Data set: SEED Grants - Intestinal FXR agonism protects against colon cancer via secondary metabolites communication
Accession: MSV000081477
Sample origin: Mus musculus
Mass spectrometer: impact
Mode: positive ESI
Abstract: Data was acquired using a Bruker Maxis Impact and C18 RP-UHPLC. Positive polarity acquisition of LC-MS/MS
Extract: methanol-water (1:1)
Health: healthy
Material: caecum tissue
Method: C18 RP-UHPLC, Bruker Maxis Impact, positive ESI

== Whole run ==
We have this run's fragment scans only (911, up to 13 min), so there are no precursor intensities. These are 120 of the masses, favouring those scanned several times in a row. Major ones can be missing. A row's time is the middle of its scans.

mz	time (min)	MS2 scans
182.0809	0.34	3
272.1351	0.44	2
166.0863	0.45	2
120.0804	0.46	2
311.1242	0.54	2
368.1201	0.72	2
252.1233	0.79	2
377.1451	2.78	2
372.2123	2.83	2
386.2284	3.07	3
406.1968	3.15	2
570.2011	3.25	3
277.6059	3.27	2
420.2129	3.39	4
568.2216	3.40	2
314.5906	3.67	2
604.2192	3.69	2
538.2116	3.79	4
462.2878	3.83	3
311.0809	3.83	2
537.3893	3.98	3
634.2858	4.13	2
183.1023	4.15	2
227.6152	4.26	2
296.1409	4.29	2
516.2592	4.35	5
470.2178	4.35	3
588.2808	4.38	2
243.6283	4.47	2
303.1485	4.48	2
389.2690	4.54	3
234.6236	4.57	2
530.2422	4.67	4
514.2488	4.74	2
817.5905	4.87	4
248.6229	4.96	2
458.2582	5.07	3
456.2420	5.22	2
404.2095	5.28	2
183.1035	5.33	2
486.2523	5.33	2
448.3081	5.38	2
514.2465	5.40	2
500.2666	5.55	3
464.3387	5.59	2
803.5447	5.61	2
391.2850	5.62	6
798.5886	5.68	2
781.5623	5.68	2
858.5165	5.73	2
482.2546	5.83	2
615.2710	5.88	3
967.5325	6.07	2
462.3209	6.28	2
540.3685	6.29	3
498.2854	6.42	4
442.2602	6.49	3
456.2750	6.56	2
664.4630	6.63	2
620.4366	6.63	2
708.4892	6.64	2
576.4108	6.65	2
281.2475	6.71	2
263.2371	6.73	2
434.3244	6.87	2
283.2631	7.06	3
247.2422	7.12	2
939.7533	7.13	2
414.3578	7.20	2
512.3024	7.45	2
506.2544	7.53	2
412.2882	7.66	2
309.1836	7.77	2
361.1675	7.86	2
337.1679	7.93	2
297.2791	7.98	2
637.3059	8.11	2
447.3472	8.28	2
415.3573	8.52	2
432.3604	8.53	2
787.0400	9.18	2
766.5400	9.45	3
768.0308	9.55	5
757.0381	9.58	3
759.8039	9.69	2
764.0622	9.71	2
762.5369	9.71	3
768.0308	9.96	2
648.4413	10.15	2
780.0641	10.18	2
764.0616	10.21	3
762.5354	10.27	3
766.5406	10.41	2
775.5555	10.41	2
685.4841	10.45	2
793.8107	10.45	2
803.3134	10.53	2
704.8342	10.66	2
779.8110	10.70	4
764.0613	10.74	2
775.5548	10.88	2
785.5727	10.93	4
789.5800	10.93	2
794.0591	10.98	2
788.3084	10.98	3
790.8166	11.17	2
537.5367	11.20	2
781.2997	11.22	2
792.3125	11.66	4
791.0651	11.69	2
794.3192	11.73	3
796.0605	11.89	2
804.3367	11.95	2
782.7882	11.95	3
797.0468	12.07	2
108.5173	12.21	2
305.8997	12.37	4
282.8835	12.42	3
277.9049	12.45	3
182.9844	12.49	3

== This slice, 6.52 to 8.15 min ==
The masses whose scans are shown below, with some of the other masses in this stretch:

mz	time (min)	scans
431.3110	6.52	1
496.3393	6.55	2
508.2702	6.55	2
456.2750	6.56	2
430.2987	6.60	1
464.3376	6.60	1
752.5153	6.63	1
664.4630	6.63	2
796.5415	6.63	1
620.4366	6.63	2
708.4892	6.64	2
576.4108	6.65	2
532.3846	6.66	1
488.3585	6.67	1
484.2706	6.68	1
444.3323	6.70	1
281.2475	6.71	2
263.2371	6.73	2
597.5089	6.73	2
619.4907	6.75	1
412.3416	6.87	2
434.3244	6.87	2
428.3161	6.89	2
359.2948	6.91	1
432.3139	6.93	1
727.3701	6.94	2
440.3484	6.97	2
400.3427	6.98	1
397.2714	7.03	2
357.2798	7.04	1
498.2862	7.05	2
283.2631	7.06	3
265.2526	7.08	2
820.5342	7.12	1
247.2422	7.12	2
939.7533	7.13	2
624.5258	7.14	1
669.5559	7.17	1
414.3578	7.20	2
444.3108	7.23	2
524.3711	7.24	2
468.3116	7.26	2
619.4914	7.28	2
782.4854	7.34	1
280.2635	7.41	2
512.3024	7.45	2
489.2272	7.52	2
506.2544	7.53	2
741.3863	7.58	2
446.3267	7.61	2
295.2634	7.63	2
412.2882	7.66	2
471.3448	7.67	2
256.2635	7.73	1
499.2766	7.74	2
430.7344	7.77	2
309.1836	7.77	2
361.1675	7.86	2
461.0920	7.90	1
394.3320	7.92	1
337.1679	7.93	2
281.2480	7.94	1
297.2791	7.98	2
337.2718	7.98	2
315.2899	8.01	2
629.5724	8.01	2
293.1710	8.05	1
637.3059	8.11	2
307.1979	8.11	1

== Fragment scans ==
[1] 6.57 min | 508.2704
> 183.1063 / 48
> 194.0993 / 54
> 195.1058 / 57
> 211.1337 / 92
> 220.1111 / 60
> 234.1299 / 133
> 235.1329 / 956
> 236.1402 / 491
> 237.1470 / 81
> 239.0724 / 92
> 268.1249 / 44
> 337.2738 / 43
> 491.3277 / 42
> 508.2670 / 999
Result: Formula candidates: C25H43NNaO6S+, score 0.09.

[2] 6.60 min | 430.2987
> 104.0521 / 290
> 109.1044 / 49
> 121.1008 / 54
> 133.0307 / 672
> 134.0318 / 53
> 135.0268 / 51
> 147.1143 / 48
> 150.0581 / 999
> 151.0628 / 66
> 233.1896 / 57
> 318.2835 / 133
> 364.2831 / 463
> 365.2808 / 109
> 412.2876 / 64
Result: C23H44NO4S+; most likely C23H43NO4S as [M+H]+. No structure assigned.
Peaks:
- 104.0521 C4H10NS+
- 121.1008 C9H13+
- 133.0307 C5H9O2S+
- 135.0268 C8H7S+
- 150.0581 C5H12NO2S+
- 233.1896 C16H25O+
- 318.2835 C18H40NOS+ (loss of C5H4O3)
- 364.2831 C22H38NO3+
- 412.2876 C23H42NO3S+ (loss of H2O)

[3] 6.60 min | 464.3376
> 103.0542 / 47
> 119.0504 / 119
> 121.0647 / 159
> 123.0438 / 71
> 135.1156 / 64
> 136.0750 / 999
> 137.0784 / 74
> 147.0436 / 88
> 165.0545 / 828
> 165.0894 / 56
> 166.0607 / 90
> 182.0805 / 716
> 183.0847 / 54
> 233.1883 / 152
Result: C27H46NO5+; most likely C27H45NO5 as [M+H]+. No structure assigned. Likely class: Carboxylic acids and derivatives.
Peaks:
- 103.0542 C8H7+
- 121.0647 C8H9O+
- 123.0438 C7H7O2+
- 135.1156 C10H15+
- 136.0750 C8H10NO+
- 147.0436 C9H7O2+
- 165.0545 C9H9O3+
- 182.0805 C9H12NO3+
- 233.1883 C16H25O+

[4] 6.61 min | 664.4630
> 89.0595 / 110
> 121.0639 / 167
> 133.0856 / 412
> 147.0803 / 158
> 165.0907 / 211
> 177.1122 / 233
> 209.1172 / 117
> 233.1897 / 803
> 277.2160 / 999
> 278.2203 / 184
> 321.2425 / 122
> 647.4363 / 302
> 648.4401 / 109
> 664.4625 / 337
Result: C34H66NO11+; most likely C34H62O11 as [M+NH4]+. No structure assigned.
Peaks:
- 89.0595 C4H9O2+
- 121.0639 C8H9O+
- 133.0856 C6H13O3+
- 147.0803 C10H11O+
- 165.0907 C10H13O2+
- 177.1122 C8H17O4+
- 209.1172 C12H17O3+
- 233.1897 C16H25O+
- 277.2160 C18H29O2+
- 321.2425 C20H33O3+
- 647.4363 C34H63O11+ (loss of NH3)
- 664.4625 C34H66NO11+ precursor
Candidates for C34H62O11 [M+NH4]+, with the chance of each:
- Oxtoxynol-10, CC(C)(C)CC(C)(C)c1ccc(OCCOCCOCCOCCOCCOCCOCCOCCOCCOCCO)cc1 (47%)
- CCCCCCCCc1ccc(OCCOCCOCCOCCOCCOCCOCCOCCOCCOCCO)cc1 (9%)
- CCCCCC(C)(C)c1ccc(OCCOCCOCCOCCOCCOCCOCCOCCOCCOCCO)cc1 (3%)
- not listed (41%)

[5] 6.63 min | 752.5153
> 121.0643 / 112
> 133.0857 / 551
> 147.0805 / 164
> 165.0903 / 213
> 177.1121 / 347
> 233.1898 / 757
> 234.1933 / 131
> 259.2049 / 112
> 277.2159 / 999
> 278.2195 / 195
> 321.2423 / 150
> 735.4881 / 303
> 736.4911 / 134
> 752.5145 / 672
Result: C38H74NO13+; most likely C38H70O13 as [M+NH4]+. No structure assigned.
Peaks:
- 121.0643 C8H9O+
- 133.0857 C6H13O3+
- 147.0805 C10H11O+
- 165.0903 C10H13O2+
- 177.1121 C8H17O4+
- 233.1898 C16H25O+
- 259.2049 C18H27O+
- 277.2159 C18H29O2+
- 321.2423 C20H33O3+
- 735.4881 C38H71O13+ (loss of NH3)
- 752.5145 C38H74NO13+ precursor
Candidates for C38H70O13 [M+NH4]+, with the chance of each:
- CC(C)(C)CC(C)(C)c1ccc(OCCOCCOCCOCCOCCOCCOCCOCCOCCOCCOCCOCCO)cc1 (48%)
- CCCCCCCCc1ccc(OCCOCCOCCOCCOCCOCCOCCOCCOCCOCCOCCOCCO)cc1 (12%)
- not listed (40%)

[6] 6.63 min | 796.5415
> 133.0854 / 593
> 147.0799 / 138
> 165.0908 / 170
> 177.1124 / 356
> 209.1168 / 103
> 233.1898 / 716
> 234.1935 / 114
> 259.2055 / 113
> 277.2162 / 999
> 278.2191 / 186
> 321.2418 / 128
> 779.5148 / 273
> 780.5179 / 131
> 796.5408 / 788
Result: C40H78NO14+; most likely C40H74O14 as [M+NH4]+. No structure assigned.
Peaks:
- 133.0854 C6H13O3+
- 147.0799 C10H11O+
- 165.0908 C10H13O2+
- 177.1124 C8H17O4+
- 209.1168 C12H17O3+
- 233.1898 C16H25O+
- 259.2055 C18H27O+
- 277.2162 C18H29O2+
- 321.2418 C20H33O3+
- 779.5148 C40H75O14+ (loss of NH3)
- 796.5408 C40H78NO14+ precursor
Candidates for C40H74O14 [M+NH4]+, with the chance of each:
- Triton X-100.13, CC(C)(C)CC(C)(C)c1ccc(OCCOCCOCCOCCOCCOCCOCCOCCOCCOCCOCCOCCOCCO)cc1 (46%)
- CCCCCCCCc1ccc(OCCOCCOCCOCCOCCOCCOCCOCCOCCOCCOCCOCCOCCO)cc1 (13%)
- not listed (41%)

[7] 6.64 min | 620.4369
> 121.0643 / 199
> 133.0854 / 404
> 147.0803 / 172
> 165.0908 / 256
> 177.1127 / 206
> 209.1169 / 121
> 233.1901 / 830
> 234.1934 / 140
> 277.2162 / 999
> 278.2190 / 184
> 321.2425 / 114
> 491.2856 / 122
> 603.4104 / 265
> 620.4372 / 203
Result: Tentatively Igepal CA, CC(C)(C)CC(C)(C)c1ccc(OCCOCCOCCOCCOCCOCCOCCOCCOCCO)cc1 (C32H58O10, [M+NH4]+).
Peaks:
- 121.0643 C8H9O+
- 133.0854 C6H13O3+
- 147.0803 C10H11O+
- 165.0908 C10H13O2+
- 177.1127 C8H17O4+
- 209.1169 C12H17O3+
- 233.1901 C16H25O+
- 277.2162 C18H29O2+
- 321.2425 C20H33O3+
- 491.2856 C24H43O10+ (loss of C8H19N)
- 603.4104 C32H59O10+ (loss of NH3)
- 620.4372 C32H62NO10+ precursor
Candidates for C32H58O10 [M+NH4]+, with the chance of each:
- Igepal CA, CC(C)(C)CC(C)(C)c1ccc(OCCOCCOCCOCCOCCOCCOCCOCCOCCO)cc1 (57%)
- CCCCCCCCc1ccc(OCCOCCOCCOCCOCCOCCOCCOCCOCCO)cc1 (13%)
- not listed (30%)

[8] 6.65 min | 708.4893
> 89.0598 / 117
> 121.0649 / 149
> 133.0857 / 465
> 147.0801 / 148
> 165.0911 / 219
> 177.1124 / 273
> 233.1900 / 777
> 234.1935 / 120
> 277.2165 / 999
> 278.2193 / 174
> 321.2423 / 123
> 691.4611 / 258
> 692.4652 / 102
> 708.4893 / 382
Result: C36H70NO12+; most likely C36H66O12 as [M+NH4]+. No structure assigned.
Peaks:
- 89.0598 C4H9O2+
- 121.0649 C8H9O+
- 133.0857 C6H13O3+
- 147.0801 C10H11O+
- 165.0911 C10H13O2+
- 177.1124 C8H17O4+
- 233.1900 C16H25O+
- 277.2165 C18H29O2+
- 321.2423 C20H33O3+
- 691.4611 C36H67O12+ (loss of NH3)
- 708.4893 C36H70NO12+ precursor
Candidates for C36H66O12 [M+NH4]+, with the chance of each:
- Octoxynol-11, CC(C)(C)CC(C)(C)c1ccc(OCCOCCOCCOCCOCCOCCOCCOCCOCCOCCOCCO)cc1 (44%)
- CCCCCCCCc1ccc(OCCOCCOCCOCCOCCOCCOCCOCCOCCOCCOCCO)cc1 (20%)
- not listed (36%)

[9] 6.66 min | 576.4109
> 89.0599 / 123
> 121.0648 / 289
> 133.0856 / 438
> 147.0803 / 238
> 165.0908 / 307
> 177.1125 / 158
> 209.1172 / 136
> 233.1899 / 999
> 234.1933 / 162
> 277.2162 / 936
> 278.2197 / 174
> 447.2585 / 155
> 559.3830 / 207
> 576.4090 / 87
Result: Tentatively Anapoe-X-114, CC(C)(C)CC(C)(C)c1ccc(OCCOCCOCCOCCOCCOCCOCCOCCO)cc1 (C30H54O9, [M+NH4]+). Likely class: Benzene and substituted derivatives.
Peaks:
- 89.0599 C4H9O2+
- 121.0648 C8H9O+
- 133.0856 C6H13O3+
- 147.0803 C10H11O+
- 165.0908 C10H13O2+
- 177.1125 C8H17O4+
- 209.1172 C12H17O3+
- 233.1899 C16H25O+
- 277.2162 C18H29O2+
- 447.2585 C22H39O9+ (loss of C8H19N)
- 559.3830 C30H55O9+ (loss of NH3)
- 576.4090 C30H58NO9+ precursor
Candidates for C30H54O9 [M+NH4]+, with the chance of each:
- Anapoe-X-114, CC(C)(C)CC(C)(C)c1ccc(OCCOCCOCCOCCOCCOCCOCCOCCO)cc1 (59%)
- not listed (41%)

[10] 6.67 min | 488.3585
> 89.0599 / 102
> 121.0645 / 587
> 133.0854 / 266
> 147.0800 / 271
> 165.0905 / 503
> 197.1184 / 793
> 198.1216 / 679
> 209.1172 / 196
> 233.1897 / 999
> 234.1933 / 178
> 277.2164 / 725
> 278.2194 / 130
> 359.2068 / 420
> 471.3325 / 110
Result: Tentatively CC(C)(C)CC(C)(C)c1ccc(OCCOCCOCCOCCOCCOCCO)cc1 (C26H46O7, [M+NH4]+).
Peaks:
- 121.0645 C8H9O+
- 147.0800 C10H11O+
- 165.0905 C10H13O2+
- 197.1184 C11H17O3+
- 209.1172 C12H17O3+
- 233.1897 C16H25O+
- 359.2068 C18H31O7+ (loss of C8H19N)
- 471.3325 C26H47O7+ (loss of NH3)
Candidates for C26H46O7 [M+NH4]+, with the chance of each:
- CC(C)(C)CC(C)(C)c1ccc(OCCOCCOCCOCCOCCOCCO)cc1 (65%)
- CCCCCCCCc1ccc(OCCOCCOCCOCCOCCOCCO)cc1 (4%)
- not listed (31%)

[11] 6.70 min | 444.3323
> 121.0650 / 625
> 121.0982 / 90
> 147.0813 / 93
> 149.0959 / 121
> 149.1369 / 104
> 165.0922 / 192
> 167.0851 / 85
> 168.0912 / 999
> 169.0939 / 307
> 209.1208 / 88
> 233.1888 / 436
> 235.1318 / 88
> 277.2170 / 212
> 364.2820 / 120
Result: Composition C24H46NO6+; not identified further. A better scan would help confirm this. Much of the strong signal is not assigned to this ion.

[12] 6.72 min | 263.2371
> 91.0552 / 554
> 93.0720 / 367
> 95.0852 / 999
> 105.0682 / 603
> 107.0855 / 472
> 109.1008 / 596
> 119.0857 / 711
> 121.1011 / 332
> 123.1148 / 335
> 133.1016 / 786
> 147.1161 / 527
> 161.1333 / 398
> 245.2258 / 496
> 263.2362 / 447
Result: Composition C18H31O+; not identified further. Likely class: Fatty Acyls.
Peaks:
- 91.0552 C7H7+ (loss of C11H24O)
- 95.0852 C7H11+ (loss of C11H20O)
- 107.0855 C8H11+ (loss of C10H20O)
- 109.1008 C8H13+ (loss of C10H18O)
- 119.0857 C9H11+ (loss of C9H20O)
- 121.1011 C9H13+ (loss of C9H18O)
- 133.1016 C10H13+ (loss of C8H18O)
- 147.1161 C11H15+ (loss of C7H16O)
- 161.1333 C12H17+ (loss of C6H14O)
- 245.2258 C18H29+ (loss of H2O)
- 263.2362 C18H31O+ precursor

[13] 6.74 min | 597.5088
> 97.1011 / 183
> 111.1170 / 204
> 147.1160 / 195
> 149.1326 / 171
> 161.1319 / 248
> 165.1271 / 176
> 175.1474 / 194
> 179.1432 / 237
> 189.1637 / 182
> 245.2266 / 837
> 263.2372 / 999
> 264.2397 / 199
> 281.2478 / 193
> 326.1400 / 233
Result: Composition C36H69O6+; not identified further. Likely class: Fatty Acyls.
Peaks:
- 97.1011 C7H13+
- 111.1170 C8H15+
- 147.1160 C11H15+
- 149.1326 C11H17+
- 161.1319 C12H17+
- 165.1271 C11H17O+
- 175.1474 C13H19+
- 179.1432 C12H19O+
- 189.1637 C14H21+
- 245.2266 C18H29+
- 263.2372 C18H31O+
- 281.2478 C18H33O2+

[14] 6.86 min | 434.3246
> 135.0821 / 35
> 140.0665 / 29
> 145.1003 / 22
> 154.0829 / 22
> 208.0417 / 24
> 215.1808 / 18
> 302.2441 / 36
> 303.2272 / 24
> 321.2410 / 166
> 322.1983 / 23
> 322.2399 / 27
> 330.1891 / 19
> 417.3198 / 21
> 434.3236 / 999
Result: C24H45NNaO4+; most likely C24H45NO4 as [M+Na]+. No structure assigned. Another ion of the same compound would help confirm this.
Peaks:
- 145.1003 C11H13+
- 154.0829 C6H13NNaO2+
- 215.1808 C16H23+
- 302.2441 C18H33NNaO+ (loss of C6H12O3)
- 303.2272 C18H32NaO2+ (loss of C6H13NO2)
- 322.1983 C16H29NNaO4+ (loss of C8H16)
- 322.2399 C19H32NO3+
- 434.3236 C24H45NNaO4+ precursor

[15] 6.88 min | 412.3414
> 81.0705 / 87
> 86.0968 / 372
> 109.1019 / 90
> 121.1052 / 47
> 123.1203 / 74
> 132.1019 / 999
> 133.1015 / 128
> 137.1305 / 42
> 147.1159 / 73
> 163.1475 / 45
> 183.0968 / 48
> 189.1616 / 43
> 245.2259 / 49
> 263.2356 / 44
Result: Appears at about the same time as scan 14, and the two masses fit one molecule, C24H45NO4, as [M+Na]+ there and [M+H]+ here. So this ion is probably C24H46NO4+.
Peaks:
- 81.0705 C6H9+
- 86.0968 C5H12N+
- 109.1019 C8H13+
- 132.1019 C6H14NO2+
- 133.1015 C10H13+
- 147.1159 C11H15+
- 163.1475 C12H19+
- 263.2356 C18H31O+ (loss of C6H15NO3)

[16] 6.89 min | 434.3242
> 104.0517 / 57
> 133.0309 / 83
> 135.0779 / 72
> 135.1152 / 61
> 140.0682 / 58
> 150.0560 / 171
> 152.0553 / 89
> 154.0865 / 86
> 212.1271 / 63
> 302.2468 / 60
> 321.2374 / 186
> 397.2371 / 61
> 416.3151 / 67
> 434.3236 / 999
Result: Neutral losses: H2O to 416.3151.

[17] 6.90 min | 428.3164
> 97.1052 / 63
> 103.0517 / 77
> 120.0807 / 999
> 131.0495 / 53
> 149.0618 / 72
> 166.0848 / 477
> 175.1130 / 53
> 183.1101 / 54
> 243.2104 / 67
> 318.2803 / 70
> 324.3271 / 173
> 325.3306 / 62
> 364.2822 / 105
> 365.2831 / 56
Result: Probably FA 18:2 amide of phenylalanine, C27H41NO3, as [M+H]+.
Peaks:
- 120.0807 C8H10N+
- 131.0495 C9H7O+
- 166.0848 C9H12NO2+
- 243.2104 C18H27+ (loss of C9H15NO3)
- 318.2803 C21H36NO+ (loss of C6H6O2)
- 364.2822 C22H38NO3+ (loss of C5H4)
- 365.2831 C26H37O+ (loss of CH5NO2)

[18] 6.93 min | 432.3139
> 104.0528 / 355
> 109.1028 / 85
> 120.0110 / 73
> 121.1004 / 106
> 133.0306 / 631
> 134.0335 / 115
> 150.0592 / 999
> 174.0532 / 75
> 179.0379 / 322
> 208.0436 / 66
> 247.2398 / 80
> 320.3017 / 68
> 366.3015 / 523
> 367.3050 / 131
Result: C23H46NO4S+; most likely C23H45NO4S as [M+H]+. No structure assigned. Likely class: Carboxylic acids and derivatives.
Peaks:
- 104.0528 C4H10NS+
- 120.0110 C3H6NO2S+
- 121.1004 C9H13+
- 133.0306 C5H9O2S+
- 150.0592 C5H12NO2S+
- 179.0379 C6H11O4S+
- 247.2398 C18H31+
- 366.3015 C22H40NO3+
Candidates for C23H45NO4S [M+H]+, with the chance of each:
- CCCCCCC(O)CCCCCCCCCCC(=O)NC(CCSC)C(=O)O (in silico) (17%)
- not listed (83%)

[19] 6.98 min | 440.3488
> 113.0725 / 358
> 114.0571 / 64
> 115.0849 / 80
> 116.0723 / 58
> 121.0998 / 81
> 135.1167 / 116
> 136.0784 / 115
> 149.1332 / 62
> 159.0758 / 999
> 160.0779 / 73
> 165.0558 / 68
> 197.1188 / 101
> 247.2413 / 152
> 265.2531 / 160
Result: Tentatively the lipid FA 18:1 amide of citrulline (C24H45N3O4, [M+H]+).
Peaks:
- 121.0998 C9H13+
- 135.1167 C10H15+
- 149.1332 C11H17+
- 159.0758 C6H11N2O3+
- 165.0558 C9H9O3+
- 247.2413 C18H31+ (loss of C6H15N3O4)
- 265.2531 C18H33O+ (loss of C6H13N3O3)

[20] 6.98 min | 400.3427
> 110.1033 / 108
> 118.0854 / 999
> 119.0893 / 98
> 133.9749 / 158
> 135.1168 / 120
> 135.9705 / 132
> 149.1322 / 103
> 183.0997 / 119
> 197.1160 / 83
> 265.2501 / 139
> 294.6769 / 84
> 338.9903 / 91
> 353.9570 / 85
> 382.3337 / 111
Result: Composition C23H46NO4+; not identified further.
Peaks:
- 118.0854 C5H12NO2+
- 135.1168 C10H15+
- 149.1322 C11H17+
- 197.1160 C11H17O3+
- 265.2501 C18H33O+ (loss of C5H13NO3)
- 382.3337 C23H44NO3+ (loss of H2O)

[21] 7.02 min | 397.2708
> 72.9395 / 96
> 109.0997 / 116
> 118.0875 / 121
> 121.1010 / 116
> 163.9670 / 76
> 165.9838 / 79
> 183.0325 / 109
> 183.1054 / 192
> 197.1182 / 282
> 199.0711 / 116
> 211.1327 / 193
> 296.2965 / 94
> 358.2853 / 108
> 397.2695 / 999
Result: Low-mass fragments fit 121.1010 C9H13+. Formula candidates: C21H37N2O5+, score 0.10.

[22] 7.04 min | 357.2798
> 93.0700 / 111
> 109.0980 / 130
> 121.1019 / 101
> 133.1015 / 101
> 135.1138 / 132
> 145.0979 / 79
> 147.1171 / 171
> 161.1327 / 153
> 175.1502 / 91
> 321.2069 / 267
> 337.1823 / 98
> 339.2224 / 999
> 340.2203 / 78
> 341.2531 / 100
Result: Tentative composition C24H37O2+. Much of the strong signal is not assigned to this ion.

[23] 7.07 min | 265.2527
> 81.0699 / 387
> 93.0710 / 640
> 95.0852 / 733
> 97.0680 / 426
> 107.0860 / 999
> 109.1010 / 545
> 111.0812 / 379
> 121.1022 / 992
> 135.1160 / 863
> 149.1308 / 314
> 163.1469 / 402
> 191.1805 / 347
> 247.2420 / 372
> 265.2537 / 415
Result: Composition C18H33O+; not identified further.
Peaks:
- 81.0699 C6H9+ (loss of C12H24O)
- 93.0710 C7H9+ (loss of C11H24O)
- 95.0852 C7H11+ (loss of C11H22O)
- 107.0860 C8H11+ (loss of C10H22O)
- 109.1010 C8H13+ (loss of C10H20O)
- 111.0812 C7H11O+ (loss of C11H22)
- 121.1022 C9H13+ (loss of C9H20O)
- 135.1160 C10H15+ (loss of C8H18O)
- 163.1469 C12H19+ (loss of C6H14O)
- 191.1805 C14H23+ (loss of C4H10O)
- 247.2420 C18H31+ (loss of H2O)
- 265.2537 C18H33O+ precursor

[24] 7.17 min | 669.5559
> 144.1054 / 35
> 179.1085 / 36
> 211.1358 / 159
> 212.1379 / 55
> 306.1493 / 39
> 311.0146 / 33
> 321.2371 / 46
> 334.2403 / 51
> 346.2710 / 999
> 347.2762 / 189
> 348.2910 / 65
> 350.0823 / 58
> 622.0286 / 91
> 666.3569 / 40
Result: Tentative composition C40H74N2NaO4+. A better scan would help confirm this.
Peaks:
- 321.2371 C18H34NaO3+
- 348.2910 C22H38NO2+

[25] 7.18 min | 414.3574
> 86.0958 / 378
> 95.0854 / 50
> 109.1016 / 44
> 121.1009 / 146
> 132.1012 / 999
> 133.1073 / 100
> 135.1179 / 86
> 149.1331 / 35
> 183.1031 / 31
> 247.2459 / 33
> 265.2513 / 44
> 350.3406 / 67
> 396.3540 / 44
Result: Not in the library, but it fragments like FA 18:1 amide of leucine offset by +18.0106 = +H2O. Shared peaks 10, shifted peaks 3. That gives C24H48NO4+. Likely change: water added: a hydrated form, or a less dehydrated ion of the same compound. The formula is firmer than the structure.
Peaks:
- 86.0958 C5H12N+
- 95.0854 C7H11+
- 109.1016 C8H13+
- 121.1009 C9H13+
- 132.1012 C6H14NO2+
- 135.1179 C10H15+
- 149.1331 C11H17+
- 265.2513 C18H33O+ (loss of C6H15NO3)
- 350.3406 C23H44NO+ (loss of CH2O2 + H2O)

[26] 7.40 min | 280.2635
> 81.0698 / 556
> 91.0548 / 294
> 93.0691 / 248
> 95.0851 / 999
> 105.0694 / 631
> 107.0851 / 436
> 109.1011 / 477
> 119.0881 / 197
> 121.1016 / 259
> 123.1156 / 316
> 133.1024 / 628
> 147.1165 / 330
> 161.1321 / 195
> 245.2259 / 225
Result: Composition C18H34NO+; not identified further.
Peaks:
- 81.0698 C6H9+ (loss of C12H25NO)
- 91.0548 C7H7+
- 93.0691 C7H9+ (loss of C11H25NO)
- 95.0851 C7H11+ (loss of C11H23NO)
- 105.0694 C8H9+
- 107.0851 C8H11+ (loss of C10H23NO)
- 109.1011 C8H13+ (loss of C10H21NO)
- 121.1016 C9H13+ (loss of C9H21NO)
- 123.1156 C9H15+ (loss of C9H19NO)
- 147.1165 C11H15+
- 245.2259 C18H29+ (loss of H2O + NH3)

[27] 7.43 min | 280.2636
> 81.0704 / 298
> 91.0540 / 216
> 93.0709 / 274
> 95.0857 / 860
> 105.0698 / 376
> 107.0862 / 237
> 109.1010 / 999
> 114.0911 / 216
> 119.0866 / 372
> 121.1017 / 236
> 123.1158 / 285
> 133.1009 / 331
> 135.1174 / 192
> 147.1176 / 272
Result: Probably FA 18:2 amide, C18H33NO, as [M+H]+.
Peaks:
- 81.0704 C6H9+ (loss of C12H25NO)
- 91.0540 C7H7+
- 93.0709 C7H9+ (loss of C11H25NO)
- 95.0857 C7H11+ (loss of C11H23NO)
- 105.0698 C8H9+
- 107.0862 C8H11+ (loss of C10H23NO)
- 109.1010 C8H13+ (loss of C10H21NO)
- 114.0911 C6H12NO+ (loss of C12H22)
- 119.0866 C9H11+
- 121.1017 C9H13+ (loss of C9H21NO)
- 123.1158 C9H15+ (loss of C9H19NO)
- 133.1009 C10H13+
- 135.1174 C10H15+ (loss of C8H19NO)
- 147.1176 C11H15+

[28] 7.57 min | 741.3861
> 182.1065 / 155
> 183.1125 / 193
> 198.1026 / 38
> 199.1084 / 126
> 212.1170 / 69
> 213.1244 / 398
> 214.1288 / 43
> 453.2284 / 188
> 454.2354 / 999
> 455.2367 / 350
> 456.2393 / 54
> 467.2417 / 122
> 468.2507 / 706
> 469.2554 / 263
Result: No annotation.

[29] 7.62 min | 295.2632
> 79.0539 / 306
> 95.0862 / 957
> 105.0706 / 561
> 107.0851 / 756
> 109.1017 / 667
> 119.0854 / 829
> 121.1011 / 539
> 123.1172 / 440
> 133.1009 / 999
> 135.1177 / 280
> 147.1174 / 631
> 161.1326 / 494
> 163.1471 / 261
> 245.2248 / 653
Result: Composition C19H35O2+; not identified further. Likely class: Fatty Acyls.
Peaks:
- 79.0539 C6H7+
- 95.0862 C7H11+
- 105.0706 C8H9+
- 107.0851 C8H11+ (loss of C11H24O2)
- 109.1017 C8H13+ (loss of C11H22O2)
- 119.0854 C9H11+
- 121.1011 C9H13+ (loss of C10H22O2)
- 123.1172 C9H15+ (loss of C10H20O2)
- 133.1009 C10H13+
- 135.1177 C10H15+ (loss of C9H20O2)
- 147.1174 C11H15+
- 161.1326 C12H17+
- 163.1471 C12H19+ (loss of C7H16O2)
- 245.2248 C18H29+

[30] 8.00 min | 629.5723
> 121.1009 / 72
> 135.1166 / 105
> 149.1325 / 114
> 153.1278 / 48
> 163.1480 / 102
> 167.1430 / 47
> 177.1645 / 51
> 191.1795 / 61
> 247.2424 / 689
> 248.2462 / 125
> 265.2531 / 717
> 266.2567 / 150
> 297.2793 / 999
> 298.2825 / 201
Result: Composition C38H77O6+; not identified further. Likely class: Fatty Acyls.
Peaks:
- 121.1009 C9H13+
- 135.1166 C10H15+
- 149.1325 C11H17+
- 153.1278 C10H17O+
- 163.1480 C12H19+
- 167.1430 C11H19O+
- 177.1645 C13H21+
- 191.1795 C14H23+
- 247.2424 C18H31+
- 265.2531 C18H33O+
- 297.2793 C19H37O2+

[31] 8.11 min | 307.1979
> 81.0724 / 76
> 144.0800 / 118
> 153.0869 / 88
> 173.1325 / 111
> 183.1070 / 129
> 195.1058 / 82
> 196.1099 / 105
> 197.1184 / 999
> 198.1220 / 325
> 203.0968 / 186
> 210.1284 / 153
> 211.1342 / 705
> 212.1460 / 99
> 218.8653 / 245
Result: Not annotated.

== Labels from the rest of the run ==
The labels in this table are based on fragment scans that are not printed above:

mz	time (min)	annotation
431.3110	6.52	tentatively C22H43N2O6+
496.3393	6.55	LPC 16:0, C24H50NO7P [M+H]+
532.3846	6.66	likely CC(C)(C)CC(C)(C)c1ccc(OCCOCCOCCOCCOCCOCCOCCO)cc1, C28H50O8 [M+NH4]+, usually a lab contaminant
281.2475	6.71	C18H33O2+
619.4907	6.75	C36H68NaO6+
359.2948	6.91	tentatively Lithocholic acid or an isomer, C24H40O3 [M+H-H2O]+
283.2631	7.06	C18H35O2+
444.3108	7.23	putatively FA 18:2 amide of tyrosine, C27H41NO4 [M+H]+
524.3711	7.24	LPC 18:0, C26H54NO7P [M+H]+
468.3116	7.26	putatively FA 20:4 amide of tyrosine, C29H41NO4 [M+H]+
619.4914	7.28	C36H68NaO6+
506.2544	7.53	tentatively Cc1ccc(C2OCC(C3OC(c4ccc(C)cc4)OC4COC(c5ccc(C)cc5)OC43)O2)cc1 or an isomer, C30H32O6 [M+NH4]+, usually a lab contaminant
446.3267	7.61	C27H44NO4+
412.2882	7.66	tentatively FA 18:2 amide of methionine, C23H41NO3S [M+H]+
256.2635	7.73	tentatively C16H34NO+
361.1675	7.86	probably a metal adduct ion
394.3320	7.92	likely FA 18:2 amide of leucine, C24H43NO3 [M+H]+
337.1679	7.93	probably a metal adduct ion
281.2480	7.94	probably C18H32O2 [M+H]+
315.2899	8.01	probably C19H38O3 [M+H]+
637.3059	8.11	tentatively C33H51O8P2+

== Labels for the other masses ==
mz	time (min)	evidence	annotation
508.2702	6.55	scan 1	not assigned
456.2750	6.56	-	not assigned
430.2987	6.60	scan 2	probably C23H43NO4S [M+H]+
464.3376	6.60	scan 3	probably C27H45NO5 [M+H]+
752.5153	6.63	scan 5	probably C38H70O13 [M+NH4]+, in a PEG-type series, so probably a contaminant
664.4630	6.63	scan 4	probably C34H62O11 [M+NH4]+, in a PEG-type series, so probably a contaminant
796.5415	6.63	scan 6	probably C40H74O14 [M+NH4]+, in a PEG-type series, so probably a contaminant
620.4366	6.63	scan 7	tentatively Igepal CA, C32H58O10 [M+NH4]+, usually a lab contaminant
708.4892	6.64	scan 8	probably C36H66O12 [M+NH4]+, in a PEG-type series, so probably a contaminant
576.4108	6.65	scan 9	tentatively Anapoe-X-114, C30H54O9 [M+NH4]+, usually a lab contaminant
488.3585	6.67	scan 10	tentatively CC(C)(C)CC(C)(C)c1ccc(OCCOCCOCCOCCOCCOCCO)cc1, C26H46O7 [M+NH4]+, usually a lab contaminant
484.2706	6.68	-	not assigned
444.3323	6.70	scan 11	probably C24H46NO6+ (the spectrum may be mixed), in a PEG-type series, so probably a contaminant
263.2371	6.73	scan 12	C18H31O+
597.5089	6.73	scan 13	C36H69O6+
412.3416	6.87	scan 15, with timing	probably [M+H]+ of the molecule that gives 434.3244 (C24H45NO4)
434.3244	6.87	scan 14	probably C24H45NO4 [M+Na]+
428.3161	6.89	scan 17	likely FA 18:2 amide of phenylalanine, C27H41NO3 [M+H]+
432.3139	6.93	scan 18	probably C23H45NO4S [M+H]+
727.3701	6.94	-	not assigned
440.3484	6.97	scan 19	tentatively FA 18:1 amide of citrulline, C24H45N3O4 [M+H]+
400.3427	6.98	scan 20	C23H46NO4+
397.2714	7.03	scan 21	not assigned
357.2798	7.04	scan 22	tentatively C24H37O2+ (the spectrum may be mixed)
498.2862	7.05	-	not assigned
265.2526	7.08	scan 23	C18H33O+
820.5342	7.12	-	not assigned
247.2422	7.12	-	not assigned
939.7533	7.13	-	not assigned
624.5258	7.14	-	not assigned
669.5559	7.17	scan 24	tentatively C40H74N2NaO4+
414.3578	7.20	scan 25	C24H48NO4+
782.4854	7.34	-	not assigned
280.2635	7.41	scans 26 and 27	likely FA 18:2 amide, C18H33NO [M+H]+
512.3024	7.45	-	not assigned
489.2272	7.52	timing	probably [M+H]+ of the molecule that gives 506.2544 (C30H32O6), usually a lab contaminant
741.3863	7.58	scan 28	not assigned
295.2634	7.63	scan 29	C19H35O2+
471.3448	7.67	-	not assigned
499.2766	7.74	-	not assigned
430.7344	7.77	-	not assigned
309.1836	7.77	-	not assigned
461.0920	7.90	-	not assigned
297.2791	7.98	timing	probably [M+H-H2O]+ of the molecule that gives 315.2899 (C19H38O3)
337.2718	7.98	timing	probably [M+Na]+ of the molecule that gives 315.2899 (C19H38O3)
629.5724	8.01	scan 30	C38H77O6+
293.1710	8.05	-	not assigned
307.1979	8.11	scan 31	not assigned

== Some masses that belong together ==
- At 6.87 min, 2 masses probably come from one molecule, C24H45NO4: 434.3244 [M+Na]+ and 412.3416 [M+H]+.
- At 7.53 min, 2 masses probably come from one molecule, tentatively Cc1ccc(C2OCC(C3OC(c4ccc(C)cc4)OC4COC(c5ccc(C)cc5)OC43)O2)cc1 or an isomer (C30H32O6), usually a lab contaminant: 506.2544 [M+NH4]+ and 489.2272 [M+H]+.
- At 8.01 min, 3 masses probably come from one molecule, C19H38O3: 315.2899 [M+H]+, 337.2718 [M+Na]+ and 297.2791 [M+H-H2O]+.